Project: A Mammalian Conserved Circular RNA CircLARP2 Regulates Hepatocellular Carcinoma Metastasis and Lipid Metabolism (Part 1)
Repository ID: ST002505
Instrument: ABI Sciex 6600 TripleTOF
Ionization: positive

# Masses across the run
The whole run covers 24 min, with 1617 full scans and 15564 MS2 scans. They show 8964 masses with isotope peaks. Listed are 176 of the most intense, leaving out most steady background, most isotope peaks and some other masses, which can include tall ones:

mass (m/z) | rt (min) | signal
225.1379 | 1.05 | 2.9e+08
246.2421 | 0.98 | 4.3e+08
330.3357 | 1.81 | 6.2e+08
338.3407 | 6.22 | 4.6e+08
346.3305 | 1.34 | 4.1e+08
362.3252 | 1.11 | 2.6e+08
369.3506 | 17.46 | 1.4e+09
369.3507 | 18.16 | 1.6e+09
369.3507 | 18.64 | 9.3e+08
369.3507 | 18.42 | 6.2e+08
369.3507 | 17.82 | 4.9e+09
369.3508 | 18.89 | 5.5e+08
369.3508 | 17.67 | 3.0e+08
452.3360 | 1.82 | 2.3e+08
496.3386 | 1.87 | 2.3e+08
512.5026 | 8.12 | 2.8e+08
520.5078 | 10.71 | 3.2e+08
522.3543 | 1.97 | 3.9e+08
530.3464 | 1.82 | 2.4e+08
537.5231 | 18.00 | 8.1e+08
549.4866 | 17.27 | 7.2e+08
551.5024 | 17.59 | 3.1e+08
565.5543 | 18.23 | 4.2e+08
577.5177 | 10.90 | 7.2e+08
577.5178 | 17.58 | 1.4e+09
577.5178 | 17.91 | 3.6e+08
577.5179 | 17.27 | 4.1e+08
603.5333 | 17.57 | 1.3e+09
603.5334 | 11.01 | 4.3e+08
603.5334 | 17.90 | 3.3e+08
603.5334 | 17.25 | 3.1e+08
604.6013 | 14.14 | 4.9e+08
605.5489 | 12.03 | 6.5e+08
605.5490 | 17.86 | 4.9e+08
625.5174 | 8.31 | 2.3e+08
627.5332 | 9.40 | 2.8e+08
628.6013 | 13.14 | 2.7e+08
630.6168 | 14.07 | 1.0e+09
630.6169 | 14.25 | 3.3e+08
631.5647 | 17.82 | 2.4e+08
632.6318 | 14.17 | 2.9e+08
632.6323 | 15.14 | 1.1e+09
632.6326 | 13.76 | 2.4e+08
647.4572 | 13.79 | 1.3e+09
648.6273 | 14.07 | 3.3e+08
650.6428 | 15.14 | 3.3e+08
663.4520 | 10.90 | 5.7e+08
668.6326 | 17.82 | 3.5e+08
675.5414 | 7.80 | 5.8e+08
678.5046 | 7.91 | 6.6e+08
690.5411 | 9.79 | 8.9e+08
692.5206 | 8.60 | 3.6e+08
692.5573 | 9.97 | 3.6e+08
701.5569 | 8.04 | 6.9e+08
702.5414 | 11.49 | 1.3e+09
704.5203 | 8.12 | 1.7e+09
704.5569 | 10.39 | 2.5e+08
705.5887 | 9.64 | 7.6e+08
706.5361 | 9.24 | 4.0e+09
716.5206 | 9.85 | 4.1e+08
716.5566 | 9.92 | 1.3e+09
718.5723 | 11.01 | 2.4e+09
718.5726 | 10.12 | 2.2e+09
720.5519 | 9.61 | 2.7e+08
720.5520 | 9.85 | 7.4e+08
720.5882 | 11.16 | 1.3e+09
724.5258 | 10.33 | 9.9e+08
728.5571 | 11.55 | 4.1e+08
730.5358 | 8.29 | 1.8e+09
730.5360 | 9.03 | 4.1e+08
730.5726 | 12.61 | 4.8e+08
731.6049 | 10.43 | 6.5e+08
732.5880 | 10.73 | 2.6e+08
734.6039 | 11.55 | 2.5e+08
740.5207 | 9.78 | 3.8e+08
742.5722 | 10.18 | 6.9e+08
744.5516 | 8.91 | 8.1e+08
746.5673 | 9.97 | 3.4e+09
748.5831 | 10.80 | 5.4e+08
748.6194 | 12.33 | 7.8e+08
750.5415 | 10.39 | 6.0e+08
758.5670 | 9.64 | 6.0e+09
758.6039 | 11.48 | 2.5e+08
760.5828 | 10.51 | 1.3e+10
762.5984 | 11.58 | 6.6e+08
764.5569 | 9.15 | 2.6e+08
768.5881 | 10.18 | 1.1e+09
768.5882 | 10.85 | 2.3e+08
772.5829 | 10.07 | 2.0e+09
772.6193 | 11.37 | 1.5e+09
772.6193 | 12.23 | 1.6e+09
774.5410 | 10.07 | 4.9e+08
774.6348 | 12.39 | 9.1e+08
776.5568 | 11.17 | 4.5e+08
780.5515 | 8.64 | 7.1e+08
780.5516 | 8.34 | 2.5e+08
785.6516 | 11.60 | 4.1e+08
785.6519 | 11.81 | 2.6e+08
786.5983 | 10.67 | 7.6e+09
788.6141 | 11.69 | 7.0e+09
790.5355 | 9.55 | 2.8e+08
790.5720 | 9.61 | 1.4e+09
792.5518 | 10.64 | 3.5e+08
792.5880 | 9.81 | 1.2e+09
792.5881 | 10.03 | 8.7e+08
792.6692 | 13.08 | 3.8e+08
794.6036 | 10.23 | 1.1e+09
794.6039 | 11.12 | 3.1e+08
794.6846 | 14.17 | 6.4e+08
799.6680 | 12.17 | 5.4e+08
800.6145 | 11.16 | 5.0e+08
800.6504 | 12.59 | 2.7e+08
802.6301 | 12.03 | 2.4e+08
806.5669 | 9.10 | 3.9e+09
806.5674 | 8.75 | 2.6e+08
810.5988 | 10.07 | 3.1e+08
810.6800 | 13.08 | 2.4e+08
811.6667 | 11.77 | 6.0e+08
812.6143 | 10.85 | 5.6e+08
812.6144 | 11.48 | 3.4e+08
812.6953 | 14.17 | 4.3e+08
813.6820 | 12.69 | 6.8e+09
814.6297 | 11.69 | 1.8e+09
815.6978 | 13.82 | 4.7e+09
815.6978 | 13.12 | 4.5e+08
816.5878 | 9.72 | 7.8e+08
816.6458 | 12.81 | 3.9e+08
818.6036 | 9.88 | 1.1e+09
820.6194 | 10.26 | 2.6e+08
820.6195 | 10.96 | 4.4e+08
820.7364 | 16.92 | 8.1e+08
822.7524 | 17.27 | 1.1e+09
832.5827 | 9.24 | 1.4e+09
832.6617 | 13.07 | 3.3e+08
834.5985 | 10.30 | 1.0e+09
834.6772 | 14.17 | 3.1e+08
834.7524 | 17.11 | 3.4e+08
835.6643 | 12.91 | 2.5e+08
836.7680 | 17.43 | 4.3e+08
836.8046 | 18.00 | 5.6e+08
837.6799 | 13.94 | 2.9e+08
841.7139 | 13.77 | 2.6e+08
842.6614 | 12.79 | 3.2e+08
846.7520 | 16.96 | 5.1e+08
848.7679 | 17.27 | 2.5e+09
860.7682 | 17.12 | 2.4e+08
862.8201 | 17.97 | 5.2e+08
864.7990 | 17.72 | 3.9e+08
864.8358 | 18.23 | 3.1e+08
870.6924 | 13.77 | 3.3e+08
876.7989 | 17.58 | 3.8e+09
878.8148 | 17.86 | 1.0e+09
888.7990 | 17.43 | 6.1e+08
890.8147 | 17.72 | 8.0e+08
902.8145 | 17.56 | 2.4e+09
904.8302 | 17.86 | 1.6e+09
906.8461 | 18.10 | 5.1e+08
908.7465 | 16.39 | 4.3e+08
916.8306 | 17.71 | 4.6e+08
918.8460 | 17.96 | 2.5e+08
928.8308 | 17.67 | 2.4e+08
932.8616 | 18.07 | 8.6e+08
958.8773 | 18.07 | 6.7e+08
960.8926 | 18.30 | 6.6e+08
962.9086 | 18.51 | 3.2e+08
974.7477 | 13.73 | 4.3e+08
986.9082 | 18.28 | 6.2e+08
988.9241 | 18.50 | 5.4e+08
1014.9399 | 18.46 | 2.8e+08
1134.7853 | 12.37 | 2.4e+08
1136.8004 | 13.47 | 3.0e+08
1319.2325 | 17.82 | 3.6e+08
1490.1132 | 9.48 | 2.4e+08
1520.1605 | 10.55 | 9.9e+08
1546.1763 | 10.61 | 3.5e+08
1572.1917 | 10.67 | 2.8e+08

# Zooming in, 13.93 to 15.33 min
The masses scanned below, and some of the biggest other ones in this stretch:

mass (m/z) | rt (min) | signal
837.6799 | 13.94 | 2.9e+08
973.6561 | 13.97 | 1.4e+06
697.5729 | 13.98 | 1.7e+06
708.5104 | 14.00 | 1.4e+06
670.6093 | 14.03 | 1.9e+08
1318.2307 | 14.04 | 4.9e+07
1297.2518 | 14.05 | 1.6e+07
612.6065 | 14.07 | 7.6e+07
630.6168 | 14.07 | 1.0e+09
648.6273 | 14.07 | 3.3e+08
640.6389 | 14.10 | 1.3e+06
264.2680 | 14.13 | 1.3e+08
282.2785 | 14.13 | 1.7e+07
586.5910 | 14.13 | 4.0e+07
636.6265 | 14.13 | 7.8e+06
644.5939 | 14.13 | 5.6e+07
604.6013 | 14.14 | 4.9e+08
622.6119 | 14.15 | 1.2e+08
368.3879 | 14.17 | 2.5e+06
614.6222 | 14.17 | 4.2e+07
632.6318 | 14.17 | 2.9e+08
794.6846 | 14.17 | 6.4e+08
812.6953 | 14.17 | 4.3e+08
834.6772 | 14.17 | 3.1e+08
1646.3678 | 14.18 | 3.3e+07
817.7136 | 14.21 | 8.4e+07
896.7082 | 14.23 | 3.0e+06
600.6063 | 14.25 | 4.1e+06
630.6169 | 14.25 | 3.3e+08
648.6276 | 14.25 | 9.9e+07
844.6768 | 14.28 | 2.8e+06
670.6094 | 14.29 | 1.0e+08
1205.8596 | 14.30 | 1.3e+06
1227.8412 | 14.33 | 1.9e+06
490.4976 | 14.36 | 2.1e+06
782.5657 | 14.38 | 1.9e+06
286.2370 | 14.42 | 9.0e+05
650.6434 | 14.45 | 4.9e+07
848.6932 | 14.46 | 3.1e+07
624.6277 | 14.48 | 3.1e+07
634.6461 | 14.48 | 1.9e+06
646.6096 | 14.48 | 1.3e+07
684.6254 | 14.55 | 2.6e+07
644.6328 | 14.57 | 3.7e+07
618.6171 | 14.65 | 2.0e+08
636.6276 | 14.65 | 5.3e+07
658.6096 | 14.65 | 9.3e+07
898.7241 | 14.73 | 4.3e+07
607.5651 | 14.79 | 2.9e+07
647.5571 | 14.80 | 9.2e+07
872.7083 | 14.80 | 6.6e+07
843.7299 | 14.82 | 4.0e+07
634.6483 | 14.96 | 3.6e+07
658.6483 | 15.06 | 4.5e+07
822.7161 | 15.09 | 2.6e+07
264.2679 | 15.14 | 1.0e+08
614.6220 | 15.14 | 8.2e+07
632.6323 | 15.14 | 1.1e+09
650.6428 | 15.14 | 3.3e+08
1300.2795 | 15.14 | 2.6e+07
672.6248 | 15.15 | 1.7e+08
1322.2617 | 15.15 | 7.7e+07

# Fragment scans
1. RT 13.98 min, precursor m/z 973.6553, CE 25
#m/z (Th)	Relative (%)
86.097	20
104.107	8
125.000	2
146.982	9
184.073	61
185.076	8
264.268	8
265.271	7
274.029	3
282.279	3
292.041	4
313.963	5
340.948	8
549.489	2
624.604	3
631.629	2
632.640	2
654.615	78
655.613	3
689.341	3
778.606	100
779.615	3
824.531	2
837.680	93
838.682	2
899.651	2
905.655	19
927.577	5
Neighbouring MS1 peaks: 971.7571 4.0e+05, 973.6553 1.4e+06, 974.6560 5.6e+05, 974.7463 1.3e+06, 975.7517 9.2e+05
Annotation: Small ions: 104.107 C5H14NO+, 86.097 C5H12N+.

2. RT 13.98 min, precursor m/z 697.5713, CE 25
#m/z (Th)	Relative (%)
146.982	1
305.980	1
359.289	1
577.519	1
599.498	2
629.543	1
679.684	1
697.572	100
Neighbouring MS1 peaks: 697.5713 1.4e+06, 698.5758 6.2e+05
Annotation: Likely inorganic or metal-containing ion.

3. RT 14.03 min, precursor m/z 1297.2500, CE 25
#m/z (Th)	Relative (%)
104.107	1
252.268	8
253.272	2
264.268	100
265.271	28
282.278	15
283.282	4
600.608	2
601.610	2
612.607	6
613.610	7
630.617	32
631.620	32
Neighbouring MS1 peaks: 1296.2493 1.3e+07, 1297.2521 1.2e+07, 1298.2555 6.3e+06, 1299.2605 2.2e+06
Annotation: The ion is C84H163N2O6+. The selected precursor is its M+1 isotope peak.

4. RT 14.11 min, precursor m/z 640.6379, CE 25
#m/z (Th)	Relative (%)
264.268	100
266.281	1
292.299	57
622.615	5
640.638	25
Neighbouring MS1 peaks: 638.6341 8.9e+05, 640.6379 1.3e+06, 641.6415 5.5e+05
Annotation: A weak lead: Cer 44:2;O2, C44H85NO3, [M+H-2H2O]+. Another ion of the same compound would help confirm this.
Peak assignments:
- 640.638: precursor
- 264.268: C18H34N+

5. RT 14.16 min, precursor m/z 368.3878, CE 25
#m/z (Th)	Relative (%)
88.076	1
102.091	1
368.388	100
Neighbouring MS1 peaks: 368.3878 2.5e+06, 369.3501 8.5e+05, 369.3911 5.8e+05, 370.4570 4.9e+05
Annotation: Likely formula C24H49NO ([M+H]+, ion C24H50NO+).
Structure candidates for C24H49NO [M+H]+, most likely first:
- tetracosanamide, CCCCCCCCCCCCCCCCCCCCCCCC(N)=O: 0.07
- 4-icosylmorpholine, CCCCCCCCCCCCCCCCCCCCN1CCOCC1: 0.05
- something else: 0.88
Peak assignments:
- 368.388: precursor
- 102.091: C5H12NO+
- 88.076: C4H10NO+

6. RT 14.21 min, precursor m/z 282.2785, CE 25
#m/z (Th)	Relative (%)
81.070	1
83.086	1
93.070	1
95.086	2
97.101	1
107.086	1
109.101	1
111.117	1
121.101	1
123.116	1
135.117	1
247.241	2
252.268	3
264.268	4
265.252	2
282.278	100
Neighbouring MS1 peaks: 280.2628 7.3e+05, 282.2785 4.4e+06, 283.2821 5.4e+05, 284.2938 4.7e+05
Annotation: The ion is C18H36NO+.
Peak assignments:
- 282.278: precursor
- 265.252: C18H33O+ loss of NH3
- 264.268: C18H34N+ loss of H2O
- 252.268: C17H34N+ loss of CH2O
- 135.117: C10H15+
- 123.116: C9H15+
- 121.101: C9H13+
- 111.117: C8H15+
- 109.101: C8H13+
- 107.086: C8H11+
- 97.101: C7H13+
- 95.086: C7H11+
- 93.070: C7H9+
- 83.086: C6H11+
- 81.070: C6H9+

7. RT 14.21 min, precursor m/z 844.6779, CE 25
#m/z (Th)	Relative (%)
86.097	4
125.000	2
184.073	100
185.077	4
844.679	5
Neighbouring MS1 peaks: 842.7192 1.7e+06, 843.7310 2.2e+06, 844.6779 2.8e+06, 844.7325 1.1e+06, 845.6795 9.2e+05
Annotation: Likely formula C48H94NO8P ([M+H]+, ion C48H95NO8P+). Class: Glycerophospholipids.
Peak assignments:
- 844.679: precursor
- 184.073: C5H15NO4P+

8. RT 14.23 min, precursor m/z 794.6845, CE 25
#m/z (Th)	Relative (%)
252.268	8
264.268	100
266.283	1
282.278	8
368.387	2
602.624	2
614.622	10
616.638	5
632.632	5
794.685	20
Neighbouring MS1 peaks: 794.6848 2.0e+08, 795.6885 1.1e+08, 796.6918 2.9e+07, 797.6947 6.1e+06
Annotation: Likely formula C48H93NO8 ([M+H-H2O]+, ion C48H92NO7+). Class: Sphingolipids.
Peak assignments:
- 794.685: precursor
- 616.638: C42H82NO+
- 614.622: C42H80NO+
- 282.278: C18H36NO+
- 264.268: C18H34N+
- 252.268: C17H34N+

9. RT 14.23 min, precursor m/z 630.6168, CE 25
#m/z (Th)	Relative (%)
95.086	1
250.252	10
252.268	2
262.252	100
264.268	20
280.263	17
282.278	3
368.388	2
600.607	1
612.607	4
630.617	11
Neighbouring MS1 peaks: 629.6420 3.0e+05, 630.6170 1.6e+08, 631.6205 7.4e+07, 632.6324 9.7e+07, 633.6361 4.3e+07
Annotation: Likely formula C42H81NO3 ([M+H-H2O]+, ion C42H80NO2+). Class: Fatty Acyls.
Peak assignments:
- 630.617: precursor
- 612.607: C42H78NO+ loss of H2O
- 280.263: C18H34NO+
- 264.268: C18H34N+
- 262.252: C18H32N+
- 250.252: C17H32N+

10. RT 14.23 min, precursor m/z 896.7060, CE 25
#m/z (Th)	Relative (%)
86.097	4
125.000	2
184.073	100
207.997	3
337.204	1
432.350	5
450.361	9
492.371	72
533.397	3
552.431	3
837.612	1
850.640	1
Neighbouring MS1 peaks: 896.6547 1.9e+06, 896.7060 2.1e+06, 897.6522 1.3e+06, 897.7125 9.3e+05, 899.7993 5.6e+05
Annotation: Level 3: PC 44:3 | C52H98NO8P | [M+H]+.
Peak assignments:
- 184.073: C5H15NO4P+

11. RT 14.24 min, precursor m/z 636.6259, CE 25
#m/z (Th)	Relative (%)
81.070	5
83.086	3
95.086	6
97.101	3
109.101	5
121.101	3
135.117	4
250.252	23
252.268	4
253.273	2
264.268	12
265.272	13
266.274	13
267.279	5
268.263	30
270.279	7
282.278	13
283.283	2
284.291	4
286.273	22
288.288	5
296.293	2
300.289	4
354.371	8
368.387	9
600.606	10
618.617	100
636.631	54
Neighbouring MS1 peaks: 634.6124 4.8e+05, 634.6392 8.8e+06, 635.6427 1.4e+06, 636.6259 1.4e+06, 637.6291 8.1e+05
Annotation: Likely formula C41H81NO3 ([M+H]+, ion C41H82NO3+). Class: Sphingolipids.
Peak assignments:
- 636.631: precursor
- 618.617: C41H80NO2+ loss of H2O
- 600.606: C41H78NO+ loss of 2 H2O
- 270.279: C17H36NO+
- 264.268: C18H34N+
- 250.252: C17H32N+
- 109.101: C8H13+
- 95.086: C7H11+
- 81.070: C6H9+

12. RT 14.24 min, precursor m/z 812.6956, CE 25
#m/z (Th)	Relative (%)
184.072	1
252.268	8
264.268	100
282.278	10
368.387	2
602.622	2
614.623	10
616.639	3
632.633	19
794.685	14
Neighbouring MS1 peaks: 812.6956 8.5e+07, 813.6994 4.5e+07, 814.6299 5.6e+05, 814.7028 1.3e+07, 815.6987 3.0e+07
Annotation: Comes out with scan 8, and the two masses fit one molecule, C48H93NO8, as [M+H-H2O]+ there and [M+H]+ here. hexosylceramide; HexCer 18:1;O2/24:0; C48H93NO8; [M+H]+. Double-bond positions are not determined.
Peak assignments:
- 794.685: C48H92NO7+ loss of H2O
- 632.633: C42H82NO2+
- 614.623: C42H80NO+
- 282.278: C18H36NO+
- 264.268: C18H34N+

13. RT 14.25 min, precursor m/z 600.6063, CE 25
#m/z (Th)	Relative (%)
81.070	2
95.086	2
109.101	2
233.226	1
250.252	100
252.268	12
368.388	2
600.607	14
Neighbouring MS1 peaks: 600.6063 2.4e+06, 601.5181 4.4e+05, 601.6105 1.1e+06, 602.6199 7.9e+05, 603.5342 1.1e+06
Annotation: Tentative composition C41H78NO+.
Peak assignments:
- 600.607: precursor
- 252.268: C17H34N+
- 250.252: C17H32N+

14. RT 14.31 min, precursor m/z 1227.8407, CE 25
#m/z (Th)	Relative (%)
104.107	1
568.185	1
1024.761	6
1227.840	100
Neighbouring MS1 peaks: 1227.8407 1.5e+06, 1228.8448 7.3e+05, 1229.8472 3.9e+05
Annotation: Tentatively CCCCCCCCCCCCCC=CC(O)C(COC1OC(CO)C(OC2OC(CO)C(O)C(OC3OC(CO)C(O)C(O)C3NC(C)=O)C2O)C(O)C1O)NC(=O)CCCCCCCCCCCCCCCCCCCCCCCCC or a related isomer (C64H120N2O18, [M+Na]+). Class: Sphingolipids. Another ion of the same compound would help confirm this.
Peak assignments:
- 1227.840: precursor
- 104.107: C5H14NO+

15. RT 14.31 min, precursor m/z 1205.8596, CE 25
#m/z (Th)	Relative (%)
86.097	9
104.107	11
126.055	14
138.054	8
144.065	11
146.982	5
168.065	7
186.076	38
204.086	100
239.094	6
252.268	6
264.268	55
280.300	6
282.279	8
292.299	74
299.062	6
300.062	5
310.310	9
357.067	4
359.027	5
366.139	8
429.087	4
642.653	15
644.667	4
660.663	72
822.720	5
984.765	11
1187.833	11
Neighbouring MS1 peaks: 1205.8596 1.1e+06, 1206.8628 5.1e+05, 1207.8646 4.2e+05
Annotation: Elutes with scan 14, and the two masses fit one molecule, C64H120N2O18, as [M+Na]+ there and [M+H]+ here. The ion is then C64H121N2O18+.
Structure candidates for C64H120N2O18 [M+H]+, most likely first:
- GA2 d20:1/24:0, CCCCCCCCCCCCCCCC=CC(O)C(COC1OC(CO)C(OC2OC(CO)C(OC3OC(CO)C(O)C(O)C3NC(C)=O)C(O)C2O)C(O)C1O)NC(=O)CCCCCCCCCCCCCCCCCCCCCCC: 0.11
- GA2 d18:1/26:0, CCCCCCCCCCCCCC=CC(O)C(COC1OC(CO)C(OC2OC(CO)C(OC3OC(CO)C(O)C(O)C3NC(C)=O)C(O)C2O)C(O)C1O)NC(=O)CCCCCCCCCCCCCCCCCCCCCCCCC: 0.03
- something else: 0.86
Peak assignments:
- 822.720: C50H96NO7+
- 366.139: C14H24NO10+
- 310.310: C20H40NO+
- 299.062: C9H15O11+
- 292.299: C20H38N+
- 282.279: C18H36NO+
- 280.300: C19H38N+
- 264.268: C18H34N+
- 204.086: C8H14NO5+
- 186.076: C8H12NO4+
- 168.065: C8H10NO3+
- 144.065: C6H10NO3+
- 138.054: C7H8NO2+
- 126.055: C6H8NO2+
- 104.107: C5H14NO+
- 86.097: C5H12N+

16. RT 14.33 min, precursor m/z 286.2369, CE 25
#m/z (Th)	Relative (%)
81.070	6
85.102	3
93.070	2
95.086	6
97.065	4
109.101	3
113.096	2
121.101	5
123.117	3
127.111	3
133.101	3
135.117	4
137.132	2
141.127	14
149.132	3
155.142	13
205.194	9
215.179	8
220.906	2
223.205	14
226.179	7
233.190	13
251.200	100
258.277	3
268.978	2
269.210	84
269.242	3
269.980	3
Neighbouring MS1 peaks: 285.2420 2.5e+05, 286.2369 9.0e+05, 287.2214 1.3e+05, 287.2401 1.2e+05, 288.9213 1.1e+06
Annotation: Likely formula C16H28O3 ([M+NH4]+, ion C16H32NO3+).
Peak assignments:
- 269.210: C16H29O3+ loss of NH3
- 251.200: C16H27O2+ loss of H2O + NH3
- 233.190: C16H25O+ loss of 2 H2O + NH3
- 223.205: C15H27O+ loss of CH5NO2
- 215.179: C16H23+
- 155.142: C10H19O+
- 141.127: C9H17O+
- 135.117: C10H15+
- 121.101: C9H13+
- 97.065: C6H9O+
- 95.086: C7H11+
- 81.070: C6H9+

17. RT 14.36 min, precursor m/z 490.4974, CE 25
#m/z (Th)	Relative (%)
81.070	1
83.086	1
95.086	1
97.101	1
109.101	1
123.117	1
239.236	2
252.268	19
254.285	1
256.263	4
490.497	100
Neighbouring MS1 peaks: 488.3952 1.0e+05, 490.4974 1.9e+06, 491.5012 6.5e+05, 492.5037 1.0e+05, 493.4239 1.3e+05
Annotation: Small ions: 97.101 C7H13+, 95.086 C7H11+, 83.086 C6H11+, 81.070 C6H9+.

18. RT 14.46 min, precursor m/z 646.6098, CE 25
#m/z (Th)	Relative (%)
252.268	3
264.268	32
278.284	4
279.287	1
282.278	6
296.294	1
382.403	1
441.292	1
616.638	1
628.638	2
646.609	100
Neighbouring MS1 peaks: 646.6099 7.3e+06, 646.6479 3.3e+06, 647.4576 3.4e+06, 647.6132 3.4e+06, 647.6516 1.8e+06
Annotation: Tentative formulas, best first: C40H81NNaO3+ 0.08.

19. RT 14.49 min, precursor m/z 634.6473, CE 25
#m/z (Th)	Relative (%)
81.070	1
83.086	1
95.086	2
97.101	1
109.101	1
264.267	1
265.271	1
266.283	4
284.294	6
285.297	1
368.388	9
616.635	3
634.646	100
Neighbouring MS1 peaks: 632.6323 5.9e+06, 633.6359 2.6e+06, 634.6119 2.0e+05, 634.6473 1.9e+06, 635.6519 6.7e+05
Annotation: Small ions: 109.101 C8H13+, 97.101 C7H13+, 95.086 C7H11+, 83.086 C6H11+, 81.070 C6H9+.

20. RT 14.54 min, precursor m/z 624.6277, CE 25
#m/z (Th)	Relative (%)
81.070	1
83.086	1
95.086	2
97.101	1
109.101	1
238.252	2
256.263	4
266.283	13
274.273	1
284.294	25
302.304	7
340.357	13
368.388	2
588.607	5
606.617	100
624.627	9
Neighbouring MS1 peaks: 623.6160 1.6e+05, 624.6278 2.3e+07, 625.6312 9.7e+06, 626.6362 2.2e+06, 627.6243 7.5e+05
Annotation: [M+H]+ of Cer 40:0;O2, C40H81NO3; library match, given at the level the spectrum supports. (ceramide).
Peak assignments:
- 624.627: precursor
- 606.617: C40H80NO2+ loss of H2O
- 588.607: C40H78NO+ loss of 2 H2O
- 340.357: C22H46NO+
- 284.294: C18H38NO+
- 256.263: C16H34NO+
- 238.252: C16H32N+
- 109.101: C8H13+
- 97.101: C7H13+
- 95.086: C7H11+

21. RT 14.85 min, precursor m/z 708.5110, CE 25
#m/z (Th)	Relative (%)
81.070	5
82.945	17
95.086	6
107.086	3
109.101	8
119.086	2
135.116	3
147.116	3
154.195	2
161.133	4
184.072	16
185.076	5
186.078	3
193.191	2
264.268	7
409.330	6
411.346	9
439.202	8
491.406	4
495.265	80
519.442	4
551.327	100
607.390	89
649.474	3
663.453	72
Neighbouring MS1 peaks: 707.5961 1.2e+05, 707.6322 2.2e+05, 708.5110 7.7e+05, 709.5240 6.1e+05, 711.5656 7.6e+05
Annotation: Small ions: 109.101 C8H13+, 95.086 C7H11+, 81.070 C6H9+.

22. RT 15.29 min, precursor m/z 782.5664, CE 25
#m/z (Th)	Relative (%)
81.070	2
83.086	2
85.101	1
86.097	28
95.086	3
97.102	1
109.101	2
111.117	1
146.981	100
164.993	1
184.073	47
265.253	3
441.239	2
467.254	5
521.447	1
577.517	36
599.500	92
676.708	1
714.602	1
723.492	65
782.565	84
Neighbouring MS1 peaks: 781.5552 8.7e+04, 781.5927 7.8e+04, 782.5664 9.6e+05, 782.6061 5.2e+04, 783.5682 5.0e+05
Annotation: [M+Na]+ of PC 34:1, C42H82NO8P.
Peak assignments:
- 782.565: precursor
- 723.492: C39H73NaO8P+ loss of C3H9N
- 599.500: C37H68NaO4+
- 577.517: C35H70NaO4+
- 467.254: C23H41NaO6P+
- 146.981: C2H5NaO4P+
- 86.097: C5H12N+

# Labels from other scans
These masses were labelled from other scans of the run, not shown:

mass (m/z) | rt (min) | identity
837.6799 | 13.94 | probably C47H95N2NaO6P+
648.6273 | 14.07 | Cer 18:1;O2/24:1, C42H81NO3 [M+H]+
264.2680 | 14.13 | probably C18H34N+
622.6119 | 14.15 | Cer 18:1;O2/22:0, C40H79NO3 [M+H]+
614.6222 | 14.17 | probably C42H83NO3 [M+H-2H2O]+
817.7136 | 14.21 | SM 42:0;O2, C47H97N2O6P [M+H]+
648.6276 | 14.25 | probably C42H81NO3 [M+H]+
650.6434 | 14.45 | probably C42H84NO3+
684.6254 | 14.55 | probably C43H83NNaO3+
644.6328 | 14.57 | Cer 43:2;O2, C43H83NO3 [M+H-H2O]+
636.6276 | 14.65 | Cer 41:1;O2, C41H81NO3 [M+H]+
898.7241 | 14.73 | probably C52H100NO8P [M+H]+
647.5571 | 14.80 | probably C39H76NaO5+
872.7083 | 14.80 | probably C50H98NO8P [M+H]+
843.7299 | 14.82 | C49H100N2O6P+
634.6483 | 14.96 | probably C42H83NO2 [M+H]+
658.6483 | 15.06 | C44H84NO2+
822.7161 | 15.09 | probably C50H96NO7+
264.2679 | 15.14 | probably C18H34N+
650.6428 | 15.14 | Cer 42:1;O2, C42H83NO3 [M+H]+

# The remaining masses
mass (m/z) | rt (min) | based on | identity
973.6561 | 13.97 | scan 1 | not assigned
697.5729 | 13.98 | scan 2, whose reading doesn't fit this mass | not assigned
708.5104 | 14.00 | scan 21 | not assigned
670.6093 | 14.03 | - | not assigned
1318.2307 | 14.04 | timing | probably [2M+Na]+ of the molecule that gives 648.6273 (Cer 18:1;O2/24:1)
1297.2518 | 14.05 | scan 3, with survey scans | probably an isotope peak of 1296.2484
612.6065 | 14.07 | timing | probably [M+H-2H2O]+ of the molecule that gives 648.6273 (Cer 18:1;O2/24:1)
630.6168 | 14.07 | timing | probably [M+H-H2O]+ of the molecule that gives 648.6273 (Cer 18:1;O2/24:1)
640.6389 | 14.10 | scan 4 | tentatively Cer 44:2;O2, C44H85NO3 [M+H-2H2O]+
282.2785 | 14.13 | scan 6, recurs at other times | C18H36NO+ (perhaps background, or a peak's tail)
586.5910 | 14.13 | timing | probably [M+H-2H2O]+ of the molecule that gives 622.6119 (Cer 18:1;O2/22:0)
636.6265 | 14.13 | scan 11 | probably C41H81NO3 [M+H]+
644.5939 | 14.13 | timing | probably [M+Na]+ of the molecule that gives 622.6119 (Cer 18:1;O2/22:0)
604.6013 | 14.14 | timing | probably [M+H-H2O]+ of the molecule that gives 622.6119 (Cer 18:1;O2/22:0)
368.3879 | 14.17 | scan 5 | probably C24H49NO [M+H]+
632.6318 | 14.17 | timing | probably an in-source fragment of the molecule that gives 812.6953 (HexCer 18:1;O2/24:0)
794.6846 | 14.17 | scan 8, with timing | probably [M+H-H2O]+ of the molecule that gives 812.6953 (HexCer 18:1;O2/24:0)
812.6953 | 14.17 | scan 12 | HexCer 18:1;O2/24:0, C48H93NO8 [M+H]+
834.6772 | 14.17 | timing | probably [M+Na]+ of the molecule that gives 812.6953 (HexCer 18:1;O2/24:0)
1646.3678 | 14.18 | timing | probably [2M+Na]+ of the molecule that gives 812.6953 (HexCer 18:1;O2/24:0)
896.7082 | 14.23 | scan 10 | PC 44:3, C52H98NO8P [M+H]+
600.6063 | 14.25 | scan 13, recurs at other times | tentatively C41H78NO+ (perhaps background, or a peak's tail)
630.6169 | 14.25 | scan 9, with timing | probably [M+H-H2O]+ of the molecule that gives 648.6276 (C42H81NO3)
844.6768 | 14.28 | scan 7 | probably C48H94NO8P [M+H]+
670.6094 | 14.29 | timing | probably [M+Na]+ of the molecule that gives 648.6276 (C42H81NO3)
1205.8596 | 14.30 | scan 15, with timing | probably [M+H]+ of the molecule that gives 1227.8412 (C64H120N2O18)
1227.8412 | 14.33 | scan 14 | tentatively CCCCCCCCCCCCCC=CC(O)C(COC1OC(CO)C(OC2OC(CO)C(O)C(OC3OC(CO)C(O)C(O)C3NC(C)=O)C2O)C(O)C1O)NC(=O)CCCCCCCCCCCCCCCCCCCCCCCCC or an isomer, C64H120N2O18 [M+Na]+
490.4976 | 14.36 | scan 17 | not assigned
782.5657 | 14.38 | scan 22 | PC 34:1, C42H82NO8P [M+Na]+
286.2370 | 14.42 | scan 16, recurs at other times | probably C16H28O3 [M+NH4]+ (perhaps background, or a peak's tail)
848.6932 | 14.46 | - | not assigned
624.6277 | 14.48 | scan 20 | putatively Cer 40:0;O2, C40H81NO3 [M+H]+
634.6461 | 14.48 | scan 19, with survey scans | probably an isotope peak of 633.6362
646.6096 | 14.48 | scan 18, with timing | probably [M+Na]+ of the molecule that gives 624.6277 (putatively Cer 40:0;O2)
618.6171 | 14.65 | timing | probably [M+H-H2O]+ of the molecule that gives 636.6276 (Cer 41:1;O2)
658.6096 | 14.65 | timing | probably [M+Na]+ of the molecule that gives 636.6276 (Cer 41:1;O2)
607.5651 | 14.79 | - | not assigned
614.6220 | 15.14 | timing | probably [M+H-2H2O]+ of the molecule that gives 650.6428 (Cer 42:1;O2)
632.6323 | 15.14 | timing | probably [M+H-H2O]+ of the molecule that gives 650.6428 (Cer 42:1;O2)
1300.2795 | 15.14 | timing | probably [2M+H]+ of the molecule that gives 650.6428 (Cer 42:1;O2)
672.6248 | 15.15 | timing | probably [M+Na]+ of the molecule that gives 650.6428 (Cer 42:1;O2)
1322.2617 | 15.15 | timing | probably [2M+Na]+ of the molecule that gives 650.6428 (Cer 42:1;O2)

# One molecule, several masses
- At 14.07 min, 4 masses probably come from one molecule, Cer 18:1;O2/24:1 (C42H81NO3): 648.6273 [M+H]+, 630.6168 [M+H-H2O]+, 612.6065 [M+H-2H2O]+ and 1318.2307 [2M+Na]+.
- At 14.15 min, 4 masses probably come from one molecule, Cer 18:1;O2/22:0 (C40H79NO3): 622.6119 [M+H]+, 644.5939 [M+Na]+, 604.6013 [M+H-H2O]+ and 586.5910 [M+H-2H2O]+.
- At 14.17 min, 5 masses probably come from one molecule, HexCer 18:1;O2/24:0 (C48H93NO8): 812.6953 [M+H]+, 834.6772 [M+Na]+, 794.6846 [M+H-H2O]+, 1646.3678 [2M+Na]+ and 632.6318 fragment.
- At 14.25 min, 3 masses probably come from one molecule, C42H81NO3: 648.6276 [M+H]+, 670.6094 [M+Na]+ and 630.6169 [M+H-H2O]+.
- At 14.33 min, 2 masses probably come from one molecule, tentatively CCCCCCCCCCCCCC=CC(O)C(COC1OC(CO)C(OC2OC(CO)C(O)C(OC3OC(CO)C(O)C(O)C3NC(C)=O)C2O)C(O)C1O)NC(=O)CCCCCCCCCCCCCCCCCCCCCCCCC or an isomer (C64H120N2O18): 1227.8412 [M+Na]+ and 1205.8596 [M+H]+.
- At 14.48 min, 2 masses probably come from one molecule, putatively Cer 40:0;O2 (C40H81NO3): 624.6277 [M+H]+ and 646.6096 [M+Na]+.
- At 14.65 min, 3 masses probably come from one molecule, Cer 41:1;O2 (C41H81NO3): 636.6276 [M+H]+, 658.6096 [M+Na]+ and 618.6171 [M+H-H2O]+.
- At 15.14 min, 6 masses probably come from one molecule, Cer 42:1;O2 (C42H83NO3): 650.6428 [M+H]+, 672.6248 [M+Na]+, 632.6323 [M+H-H2O]+, 614.6220 [M+H-2H2O]+, 1300.2795 [2M+H]+ and 1322.2617 [2M+Na]+.